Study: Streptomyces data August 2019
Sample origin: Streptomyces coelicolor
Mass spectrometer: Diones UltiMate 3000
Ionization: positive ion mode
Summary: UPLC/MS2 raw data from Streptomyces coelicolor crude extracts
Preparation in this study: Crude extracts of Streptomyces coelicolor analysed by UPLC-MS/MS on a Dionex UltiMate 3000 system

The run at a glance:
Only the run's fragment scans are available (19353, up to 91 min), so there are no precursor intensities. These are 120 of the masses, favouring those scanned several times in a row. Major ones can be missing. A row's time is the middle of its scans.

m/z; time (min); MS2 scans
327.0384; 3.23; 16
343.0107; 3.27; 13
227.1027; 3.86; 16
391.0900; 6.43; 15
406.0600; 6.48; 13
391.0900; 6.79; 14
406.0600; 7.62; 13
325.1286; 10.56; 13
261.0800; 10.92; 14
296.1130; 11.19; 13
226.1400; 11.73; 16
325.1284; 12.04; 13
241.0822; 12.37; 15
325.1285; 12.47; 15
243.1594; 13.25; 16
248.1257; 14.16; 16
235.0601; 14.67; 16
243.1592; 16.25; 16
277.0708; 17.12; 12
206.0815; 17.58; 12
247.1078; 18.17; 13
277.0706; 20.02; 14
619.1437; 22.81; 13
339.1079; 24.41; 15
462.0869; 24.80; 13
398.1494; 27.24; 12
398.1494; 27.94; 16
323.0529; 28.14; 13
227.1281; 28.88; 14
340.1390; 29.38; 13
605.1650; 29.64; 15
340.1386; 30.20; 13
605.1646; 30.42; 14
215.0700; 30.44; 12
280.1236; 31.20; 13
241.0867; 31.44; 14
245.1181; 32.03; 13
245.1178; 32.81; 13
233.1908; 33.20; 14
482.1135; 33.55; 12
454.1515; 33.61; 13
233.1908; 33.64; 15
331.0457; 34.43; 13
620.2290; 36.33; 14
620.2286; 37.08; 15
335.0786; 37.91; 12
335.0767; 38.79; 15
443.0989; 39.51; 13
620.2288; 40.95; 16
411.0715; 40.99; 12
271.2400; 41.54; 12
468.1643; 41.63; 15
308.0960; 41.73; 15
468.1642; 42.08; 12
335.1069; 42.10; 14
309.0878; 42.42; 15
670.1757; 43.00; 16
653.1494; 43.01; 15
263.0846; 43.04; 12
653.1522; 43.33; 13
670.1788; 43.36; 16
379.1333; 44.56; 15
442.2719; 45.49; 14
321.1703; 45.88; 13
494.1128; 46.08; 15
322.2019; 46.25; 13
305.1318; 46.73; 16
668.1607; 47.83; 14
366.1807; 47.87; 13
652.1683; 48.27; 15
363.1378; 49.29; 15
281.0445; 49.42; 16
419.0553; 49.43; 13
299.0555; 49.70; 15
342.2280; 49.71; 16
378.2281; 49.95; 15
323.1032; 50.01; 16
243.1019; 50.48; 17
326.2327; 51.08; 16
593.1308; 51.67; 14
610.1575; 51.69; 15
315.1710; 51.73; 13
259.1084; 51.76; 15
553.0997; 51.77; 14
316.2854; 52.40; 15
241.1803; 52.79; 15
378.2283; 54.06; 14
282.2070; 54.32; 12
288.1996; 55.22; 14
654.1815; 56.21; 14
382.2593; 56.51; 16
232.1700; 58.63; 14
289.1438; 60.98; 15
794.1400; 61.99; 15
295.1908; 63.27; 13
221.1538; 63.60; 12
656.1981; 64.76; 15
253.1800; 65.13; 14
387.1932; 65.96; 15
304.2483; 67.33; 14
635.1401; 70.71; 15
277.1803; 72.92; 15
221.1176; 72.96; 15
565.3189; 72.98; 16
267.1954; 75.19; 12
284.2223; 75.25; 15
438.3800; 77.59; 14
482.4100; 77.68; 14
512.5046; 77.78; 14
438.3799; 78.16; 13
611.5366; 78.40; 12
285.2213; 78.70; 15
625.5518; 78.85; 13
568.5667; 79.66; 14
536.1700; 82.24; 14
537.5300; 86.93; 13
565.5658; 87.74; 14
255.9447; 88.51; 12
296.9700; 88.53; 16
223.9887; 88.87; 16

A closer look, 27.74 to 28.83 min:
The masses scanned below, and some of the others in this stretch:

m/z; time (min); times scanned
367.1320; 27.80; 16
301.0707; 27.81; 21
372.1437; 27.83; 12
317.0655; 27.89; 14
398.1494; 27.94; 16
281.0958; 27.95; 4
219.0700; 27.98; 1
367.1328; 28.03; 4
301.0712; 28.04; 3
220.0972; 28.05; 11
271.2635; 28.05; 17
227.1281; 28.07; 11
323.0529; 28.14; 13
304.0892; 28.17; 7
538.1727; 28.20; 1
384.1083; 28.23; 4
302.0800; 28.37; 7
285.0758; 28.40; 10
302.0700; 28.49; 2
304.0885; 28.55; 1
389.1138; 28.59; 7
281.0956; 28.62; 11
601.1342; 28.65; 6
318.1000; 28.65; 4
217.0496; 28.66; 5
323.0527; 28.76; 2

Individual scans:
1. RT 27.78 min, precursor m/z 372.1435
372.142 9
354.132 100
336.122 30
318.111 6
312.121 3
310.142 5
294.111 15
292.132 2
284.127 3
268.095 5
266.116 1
Likely formula C20H21NO6 ([M+H]+, ion C20H22NO6+).
Possible structures for C20H21NO6 [M+H]+ (probability): Divergolide M, CCC(C=CC(=O)O)CCC(=O)c1c(O)c(C)cc2c1C(=O)C=C(N)C2=O: 0.17; O=C(O)CCc1ccccc1CC1C2CCC(O2)C1c1nc(C(=O)O)co1: 0.04; something else: 0.79
Fragment ions: 268.095 C16H14NO3+; 294.111 C18H16NO3+ (C2H6O3 lost); 310.142 C19H20NO3+ (CH2O3 lost); 318.111 C20H16NO3+ (3 H2O lost); 336.122 C20H18NO4+ (2 H2O lost); 354.132 C20H20NO5+ (H2O lost); 372.142 precursor

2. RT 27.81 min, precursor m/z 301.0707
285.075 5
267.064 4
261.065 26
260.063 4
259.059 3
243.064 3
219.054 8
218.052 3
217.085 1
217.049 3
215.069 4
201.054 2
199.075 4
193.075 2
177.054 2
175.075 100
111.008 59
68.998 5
Composition C16H13O6+; not identified further.

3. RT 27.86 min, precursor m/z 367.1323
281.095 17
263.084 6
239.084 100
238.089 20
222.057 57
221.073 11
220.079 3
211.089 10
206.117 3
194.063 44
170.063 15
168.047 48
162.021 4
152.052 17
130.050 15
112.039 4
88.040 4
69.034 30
Likely formula C17H22N2O5S ([M+H]+, ion C17H23N2O5S+). Likely class: Carboxylic acids and derivatives.
Fragment ions: 69.034 C4H5O+; 112.039 C5H6NO2+; 130.050 C5H8NO3+; 152.052 C8H10NS+; 168.047 C8H10NOS+; 170.063 C8H12NOS+; 194.063 C10H12NOS+; 211.089 C10H15N2OS+; 221.073 C11H13N2OS+; 222.057 C11H12NO2S+; 238.089 C12H16NO2S+; 239.084 C11H15N2O2S+; 263.084 C13H15N2O2S+; 281.095 C13H17N2O3S+ (C4H6O2 lost)

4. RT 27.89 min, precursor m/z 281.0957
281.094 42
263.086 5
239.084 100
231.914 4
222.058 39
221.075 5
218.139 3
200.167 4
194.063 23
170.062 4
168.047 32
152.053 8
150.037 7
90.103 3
Composition C13H17N2O3S+; not identified further.
Fragment ions: 150.037 C8H8NS+; 152.053 C8H10NS+; 168.047 C8H10NOS+; 194.063 C10H12NOS+ (C3H5NO2 lost); 221.075 C11H13N2OS+ (C2H4O2 lost); 222.058 C11H12NO2S+ (C2H5NO lost); 239.084 C11H15N2O2S+ (C2H2O lost); 281.094 precursor

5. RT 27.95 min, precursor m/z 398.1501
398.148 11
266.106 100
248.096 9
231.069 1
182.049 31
[M+H]+ of C16H23N5O5S, probably 2-Methylthioribosyl-trans-zeatin, CSc1nc(NCC=C(C)CO)c2ncn(C3OC(CO)C(O)C3O)c2n1.
Possible structures for C16H23N5O5S [M+H]+ (probability): 2-Methylthioribosyl-trans-zeatin, CSc1nc(NCC=C(C)CO)c2ncn(C3OC(CO)C(O)C3O)c2n1: 0.71; something else: 0.29
Fragment ions: 182.049 C6H8N5S+; 266.106 C11H16N5OS+; 398.148 precursor

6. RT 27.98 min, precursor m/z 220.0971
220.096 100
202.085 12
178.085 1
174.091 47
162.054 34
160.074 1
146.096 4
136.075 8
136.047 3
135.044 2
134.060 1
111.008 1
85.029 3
Composition C12H14NO3+; not identified further.
Fragment ions: 85.029 C4H5O2+; 135.044 C8H7O2+ (C4H7NO lost); 136.075 C8H10NO+ (C4H4O2 lost); 146.096 C10H12N+ (C2H2O3 lost); 162.054 C9H8NO2+ (C3H6O lost); 174.091 C11H12NO+ (CH2O2 lost); 202.085 C12H12NO2+ (H2O lost); 220.096 precursor

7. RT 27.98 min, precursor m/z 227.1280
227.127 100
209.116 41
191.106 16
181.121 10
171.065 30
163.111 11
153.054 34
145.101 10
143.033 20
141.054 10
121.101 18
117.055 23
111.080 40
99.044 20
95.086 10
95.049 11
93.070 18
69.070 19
Likely formula C12H18O4 ([M+H]+, ion C12H19O4+).
Fragment ions: 69.070 C5H9+; 93.070 C7H9+; 95.049 C6H7O+; 95.086 C7H11+; 99.044 C5H7O2+; 111.080 C7H11O+; 117.055 C5H9O3+; 121.101 C9H13+; 141.054 C7H9O3+ (C5H10O lost); 143.033 C6H7O4+ (C6H12 lost); 145.101 C11H13+; 153.054 C8H9O3+ (C4H10O lost); 163.111 C11H15O+ (CH2O2 + H2O lost); 171.065 C8H11O4+ (C4H8 lost); 181.121 C11H17O2+ (CH2O2 lost); 191.106 C12H15O2+ (2 H2O lost); 209.116 C12H17O3+ (H2O lost); 227.127 precursor

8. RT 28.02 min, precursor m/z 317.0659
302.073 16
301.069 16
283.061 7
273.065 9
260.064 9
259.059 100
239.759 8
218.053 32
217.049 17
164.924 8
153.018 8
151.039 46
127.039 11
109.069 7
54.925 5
Composition C16H13O7+; not identified further.
Fragment ions: 127.039 C6H7O3+; 151.039 C8H7O3+; 153.018 C7H5O4+; 217.049 C12H9O4+; 259.059 C14H11O5+ (C2H2O2 lost)

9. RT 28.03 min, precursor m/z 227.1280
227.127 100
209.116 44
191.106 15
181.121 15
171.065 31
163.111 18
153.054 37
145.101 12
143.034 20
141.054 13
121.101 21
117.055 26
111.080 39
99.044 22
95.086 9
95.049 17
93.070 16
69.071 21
Likely formula C12H18O4 ([M+H]+, ion C12H19O4+).
Fragment ions: 69.071 C5H9+; 93.070 C7H9+; 95.049 C6H7O+; 95.086 C7H11+; 99.044 C5H7O2+; 111.080 C7H11O+; 117.055 C5H9O3+; 121.101 C9H13+; 141.054 C7H9O3+ (C5H10O lost); 143.034 C6H7O4+ (C6H12 lost); 145.101 C11H13+; 153.054 C8H9O3+ (C4H10O lost); 163.111 C11H15O+ (CH2O2 + H2O lost); 171.065 C8H11O4+ (C4H8 lost); 181.121 C11H17O2+ (CH2O2 lost); 191.106 C12H15O2+ (2 H2O lost); 209.116 C12H17O3+ (H2O lost); 227.127 precursor

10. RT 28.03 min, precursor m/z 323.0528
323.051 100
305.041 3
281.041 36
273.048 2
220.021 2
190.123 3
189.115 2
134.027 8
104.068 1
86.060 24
Likely formula C16H12O6 ([M+Na]+, ion C16H12NaO6+). Another ion of the same compound would help confirm this.
Fragment ions: 281.041 C14H10NaO5+ (C2H2O lost); 305.041 C16H10NaO5+ (H2O lost); 323.051 precursor

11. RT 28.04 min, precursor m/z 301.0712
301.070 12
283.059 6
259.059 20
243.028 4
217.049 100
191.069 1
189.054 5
Composition C16H13O6+; not identified further.
Fragment ions: 189.054 C11H9O3+; 217.049 C12H9O4+ (C4H4O2 lost); 259.059 C14H11O5+ (C2H2O lost); 283.059 C16H11O5+ (H2O lost); 301.070 precursor

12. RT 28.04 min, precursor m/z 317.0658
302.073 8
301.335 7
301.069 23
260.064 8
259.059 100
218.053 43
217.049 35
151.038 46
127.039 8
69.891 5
Composition C16H13O7+; not identified further.
Fragment ions: 127.039 C6H7O3+; 151.038 C8H7O3+; 217.049 C12H9O4+; 259.059 C14H11O5+ (C2H2O2 lost)

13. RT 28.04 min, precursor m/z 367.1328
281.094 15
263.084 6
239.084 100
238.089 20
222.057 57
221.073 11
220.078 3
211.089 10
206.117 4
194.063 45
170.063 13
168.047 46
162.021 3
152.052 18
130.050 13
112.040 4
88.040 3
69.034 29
Likely formula C17H22N2O5S ([M+H]+, ion C17H23N2O5S+).
Fragment ions: 69.034 C4H5O+; 130.050 C5H8NO3+; 152.052 C8H10NS+; 168.047 C8H10NOS+; 170.063 C8H12NOS+; 194.063 C10H12NOS+; 206.117 C12H16NO2+; 211.089 C10H15N2OS+; 221.073 C11H13N2OS+; 222.057 C11H12NO2S+; 238.089 C12H16NO2S+; 239.084 C11H15N2O2S+; 263.084 C13H15N2O2S+; 281.094 C13H17N2O3S+ (C4H6O2 lost)

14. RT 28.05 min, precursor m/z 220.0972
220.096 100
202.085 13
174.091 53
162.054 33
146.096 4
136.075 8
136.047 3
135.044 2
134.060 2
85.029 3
Composition C12H14NO3+; not identified further.
Fragment ions: 85.029 C4H5O2+; 136.075 C8H10NO+ (C4H4O2 lost); 146.096 C10H12N+ (C2H2O3 lost); 162.054 C9H8NO2+ (C3H6O lost); 174.091 C11H12NO+ (CH2O2 lost); 202.085 C12H12NO2+ (H2O lost); 220.096 precursor

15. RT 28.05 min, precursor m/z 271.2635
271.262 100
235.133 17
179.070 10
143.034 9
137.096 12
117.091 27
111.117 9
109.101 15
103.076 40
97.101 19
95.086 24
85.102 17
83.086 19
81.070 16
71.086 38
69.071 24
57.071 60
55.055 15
Likely formula C17H34O2 ([M+H]+, ion C17H35O2+).
Possible structures for C17H34O2 [M+H]+ (probability): Methyl hexadecanoate, CCCCCCCCCCCCCCCC(=O)OC: 0.37; something else: 0.63
Fragment ions: 55.055 C4H7+; 57.071 C4H9+; 69.071 C5H9+; 71.086 C5H11+; 81.070 C6H9+; 83.086 C6H11+; 85.102 C6H13+; 95.086 C7H11+; 97.101 C7H13+; 103.076 C5H11O2+; 109.101 C8H13+; 111.117 C8H15+; 117.091 C6H13O2+; 271.262 precursor

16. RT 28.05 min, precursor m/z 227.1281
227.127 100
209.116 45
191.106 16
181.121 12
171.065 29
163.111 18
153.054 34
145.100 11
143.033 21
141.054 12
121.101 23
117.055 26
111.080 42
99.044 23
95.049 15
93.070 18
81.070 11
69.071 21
Likely formula C12H18O4 ([M+H]+, ion C12H19O4+).
Fragment ions: 69.071 C5H9+; 81.070 C6H9+; 93.070 C7H9+; 95.049 C6H7O+; 99.044 C5H7O2+; 111.080 C7H11O+; 117.055 C5H9O3+; 121.101 C9H13+; 141.054 C7H9O3+ (C5H10O lost); 143.033 C6H7O4+ (C6H12 lost); 145.100 C11H13+; 153.054 C8H9O3+ (C4H10O lost); 163.111 C11H15O+ (CH2O2 + H2O lost); 171.065 C8H11O4+ (C4H8 lost); 181.121 C11H17O2+ (CH2O2 lost); 191.106 C12H15O2+ (2 H2O lost); 209.116 C12H17O3+ (H2O lost); 227.127 precursor

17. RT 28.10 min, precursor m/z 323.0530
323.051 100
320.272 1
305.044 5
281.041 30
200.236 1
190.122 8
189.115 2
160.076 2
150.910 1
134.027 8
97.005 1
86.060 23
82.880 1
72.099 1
Composition C16H12NaO6+; not identified further. Another ion of the same compound would help confirm this.

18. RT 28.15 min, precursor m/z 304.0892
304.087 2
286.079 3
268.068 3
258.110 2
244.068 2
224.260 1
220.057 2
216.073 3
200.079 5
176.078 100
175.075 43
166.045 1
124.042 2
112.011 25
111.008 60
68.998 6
Ion formula probably C16H15O6+. What was isolated is the M+1 isotope of that ion.

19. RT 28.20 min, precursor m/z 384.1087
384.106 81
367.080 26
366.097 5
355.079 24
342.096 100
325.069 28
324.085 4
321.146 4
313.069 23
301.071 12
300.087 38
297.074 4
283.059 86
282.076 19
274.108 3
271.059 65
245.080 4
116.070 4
Ion formula probably C20H18NO7+.
Fragment ions: 271.059 C15H11O5+; 282.076 C16H12NO4+; 283.059 C16H11O5+; 300.087 C16H14NO5+ (C4H4O2 lost); 301.071 C16H13O6+ (C4H5NO lost); 313.069 C17H13O6+ (C3H5NO lost); 325.069 C18H13O6+ (C2H5NO lost); 342.096 C18H16NO6+ (C2H2O lost); 355.079 C19H15O7+ (CH3N lost); 366.097 C20H16NO6+ (H2O lost); 367.080 C20H15O7+ (NH3 lost); 384.106 precursor

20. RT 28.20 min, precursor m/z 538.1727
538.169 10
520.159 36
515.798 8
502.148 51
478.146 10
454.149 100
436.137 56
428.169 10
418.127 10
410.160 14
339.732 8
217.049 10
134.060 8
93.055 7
Tentative formulas, best first: C28H28NO10+ 0.57. Under C28H28NO10+: peaks explained: 520.159 C28H26NO9+, 502.148 C28H24NO8+, 478.146 C26H24NO8+, 454.149 C24H24NO8+, 436.137 C24H22NO7+, 418.127 C24H20NO6+, 410.160 C23H24NO6+, 217.049 C12H9O4+, 134.060 C8H8NO+, 93.055 C3H9O3+. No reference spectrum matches.

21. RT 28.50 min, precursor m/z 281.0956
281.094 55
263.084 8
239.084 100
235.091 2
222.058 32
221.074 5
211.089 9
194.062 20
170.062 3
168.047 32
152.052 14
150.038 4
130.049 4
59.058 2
Composition C13H17N2O3S+; not identified further.
Fragment ions: 152.052 C8H10NS+; 168.047 C8H10NOS+; 194.062 C10H12NOS+ (C3H5NO2 lost); 211.089 C10H15N2OS+ (C3H2O2 lost); 221.074 C11H13N2OS+ (C2H4O2 lost); 222.058 C11H12NO2S+ (C2H5NO lost); 239.084 C11H15N2O2S+ (C2H2O lost); 263.084 C13H15N2O2S+ (H2O lost); 281.094 precursor

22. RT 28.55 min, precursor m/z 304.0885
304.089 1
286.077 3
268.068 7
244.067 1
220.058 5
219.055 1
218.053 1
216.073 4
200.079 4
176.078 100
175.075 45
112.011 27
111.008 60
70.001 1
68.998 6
Fragments with one fitting formula: 111.008 C5H3O3+. Tentative formulas, best first: C11H19N3O3PS+ 0.10. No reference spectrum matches.

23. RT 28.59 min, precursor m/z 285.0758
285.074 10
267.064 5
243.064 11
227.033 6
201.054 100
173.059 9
Likely formula C16H12O5 ([M+H]+, ion C16H13O5+).
Possible structures for C16H12O5 [M+H]+ (probability): 5-[(4-hydroxy-6-oxopyran-2-yl)methyl]-2-methylchromen-4-one, Cc1cc(=O)c2c(Cc3cc(O)cc(=O)o3)cccc2o1: 0.36; Dehydromutactin, Cc1cc(O)c2c(O)cccc2c1-c1cc(O)cc(=O)o1: 0.12; something else: 0.52
Fragment ions: 173.059 C11H9O2+; 201.054 C12H9O3+ (C4H4O2 lost); 227.033 C13H7O4+ (C3H6O lost); 243.064 C14H11O4+ (C2H2O lost); 267.064 C16H11O4+ (H2O lost); 285.074 precursor

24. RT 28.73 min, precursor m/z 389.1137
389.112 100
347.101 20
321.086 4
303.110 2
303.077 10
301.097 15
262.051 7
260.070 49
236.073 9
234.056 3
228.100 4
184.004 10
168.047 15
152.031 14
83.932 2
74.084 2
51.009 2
Ion formula probably C17H22N2NaO5S+.
Fragment ions: 152.031 C5H7NNaO3+; 168.047 C8H10NOS+; 184.004 C5H7NNaO3S+; 228.100 C12H15NNaO2+; 236.073 C12H14NO2S+; 260.070 C12H15NNaO2S+; 301.097 C14H18N2NaO2S+ (C3H4O3 lost); 303.077 C13H16N2NaO3S+ (C4H6O2 lost); 321.086 C13H18N2NaO4S+ (C4H4O lost); 347.101 C15H20N2NaO4S+ (C2H2O lost); 389.112 precursor

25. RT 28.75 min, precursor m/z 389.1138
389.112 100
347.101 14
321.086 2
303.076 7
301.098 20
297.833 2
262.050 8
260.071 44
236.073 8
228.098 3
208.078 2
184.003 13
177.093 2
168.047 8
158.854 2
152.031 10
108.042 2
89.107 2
Ion formula probably C17H22N2NaO5S+.
Fragment ions: 108.042 C4H7NNaO+; 152.031 C5H7NNaO3+; 168.047 C8H10NOS+; 177.093 C8H17O2S+; 208.078 C11H14NOS+; 228.098 C12H15NNaO2+; 236.073 C12H14NO2S+; 260.071 C12H15NNaO2S+; 262.050 C11H13NNaO3S+; 301.098 C14H18N2NaO2S+ (C3H4O3 lost); 303.076 C13H16N2NaO3S+ (C4H6O2 lost); 389.112 precursor

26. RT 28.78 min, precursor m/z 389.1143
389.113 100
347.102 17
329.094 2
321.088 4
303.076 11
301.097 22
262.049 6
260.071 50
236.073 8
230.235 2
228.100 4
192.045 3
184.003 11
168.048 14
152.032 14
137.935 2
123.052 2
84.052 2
Ion formula probably C17H22N2NaO5S+.
Fragment ions: 152.032 C5H7NNaO3+; 168.048 C8H10NOS+; 228.100 C12H15NNaO2+; 236.073 C12H14NO2S+; 260.071 C12H15NNaO2S+; 262.049 C11H13NNaO3S+; 301.097 C14H18N2NaO2S+ (C3H4O3 lost); 303.076 C13H16N2NaO3S+ (C4H6O2 lost); 321.088 C13H18N2NaO4S+ (C4H4O lost); 329.094 C17H17N2O3S+; 347.102 C15H20N2NaO4S+ (C2H2O lost); 389.113 precursor

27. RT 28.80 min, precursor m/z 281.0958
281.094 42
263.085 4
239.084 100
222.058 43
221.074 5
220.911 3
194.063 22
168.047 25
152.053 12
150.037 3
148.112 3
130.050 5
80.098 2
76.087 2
Composition C13H17N2O3S+; not identified further.
Fragment ions: 130.050 C5H8NO3+; 152.053 C8H10NS+; 168.047 C8H10NOS+; 194.063 C10H12NOS+ (C3H5NO2 lost); 221.074 C11H13N2OS+ (C2H4O2 lost); 222.058 C11H12NO2S+ (C2H5NO lost); 239.084 C11H15N2O2S+ (C2H2O lost); 281.094 precursor

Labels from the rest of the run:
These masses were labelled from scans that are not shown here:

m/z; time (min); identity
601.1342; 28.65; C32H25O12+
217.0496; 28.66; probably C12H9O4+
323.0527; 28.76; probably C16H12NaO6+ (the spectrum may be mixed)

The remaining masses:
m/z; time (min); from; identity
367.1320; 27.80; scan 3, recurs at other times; probably C17H22N2O5S [M+H]+ (perhaps background, or a peak's tail)
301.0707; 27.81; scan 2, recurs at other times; probably C16H13O6+ (perhaps background, or a peak's tail)
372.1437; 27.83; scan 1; probably C20H21NO6 [M+H]+
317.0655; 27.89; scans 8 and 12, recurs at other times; C16H13O7+ (perhaps background, or a peak's tail)
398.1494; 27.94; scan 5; likely 2-Methylthioribosyl-trans-zeatin, C16H23N5O5S [M+H]+
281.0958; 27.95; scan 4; C13H17N2O3S+
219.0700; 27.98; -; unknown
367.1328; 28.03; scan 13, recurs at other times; probably C17H22N2O5S [M+H]+ (perhaps background, or a peak's tail)
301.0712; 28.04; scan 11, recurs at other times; C16H13O6+ (perhaps background, or a peak's tail)
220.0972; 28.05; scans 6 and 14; C12H14NO3+
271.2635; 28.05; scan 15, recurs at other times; probably C17H34O2 [M+H]+ (perhaps background, or a peak's tail)
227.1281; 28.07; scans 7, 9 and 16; probably C12H18O4 [M+H]+
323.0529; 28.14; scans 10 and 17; probably C16H12O6 [M+Na]+
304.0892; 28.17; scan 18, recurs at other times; perhaps an isotope peak of C16H15O6+ (perhaps background, or a peak's tail)
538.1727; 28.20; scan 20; unknown
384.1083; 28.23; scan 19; tentatively C20H18NO7+
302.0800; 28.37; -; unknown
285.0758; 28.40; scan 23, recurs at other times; probably C16H12O5 [M+H]+ (perhaps background, or a peak's tail)
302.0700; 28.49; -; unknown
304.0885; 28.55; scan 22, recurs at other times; unknown (perhaps background, or a peak's tail)
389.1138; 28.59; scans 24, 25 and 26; tentatively C17H22N2NaO5S+
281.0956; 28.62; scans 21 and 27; C13H17N2O3S+
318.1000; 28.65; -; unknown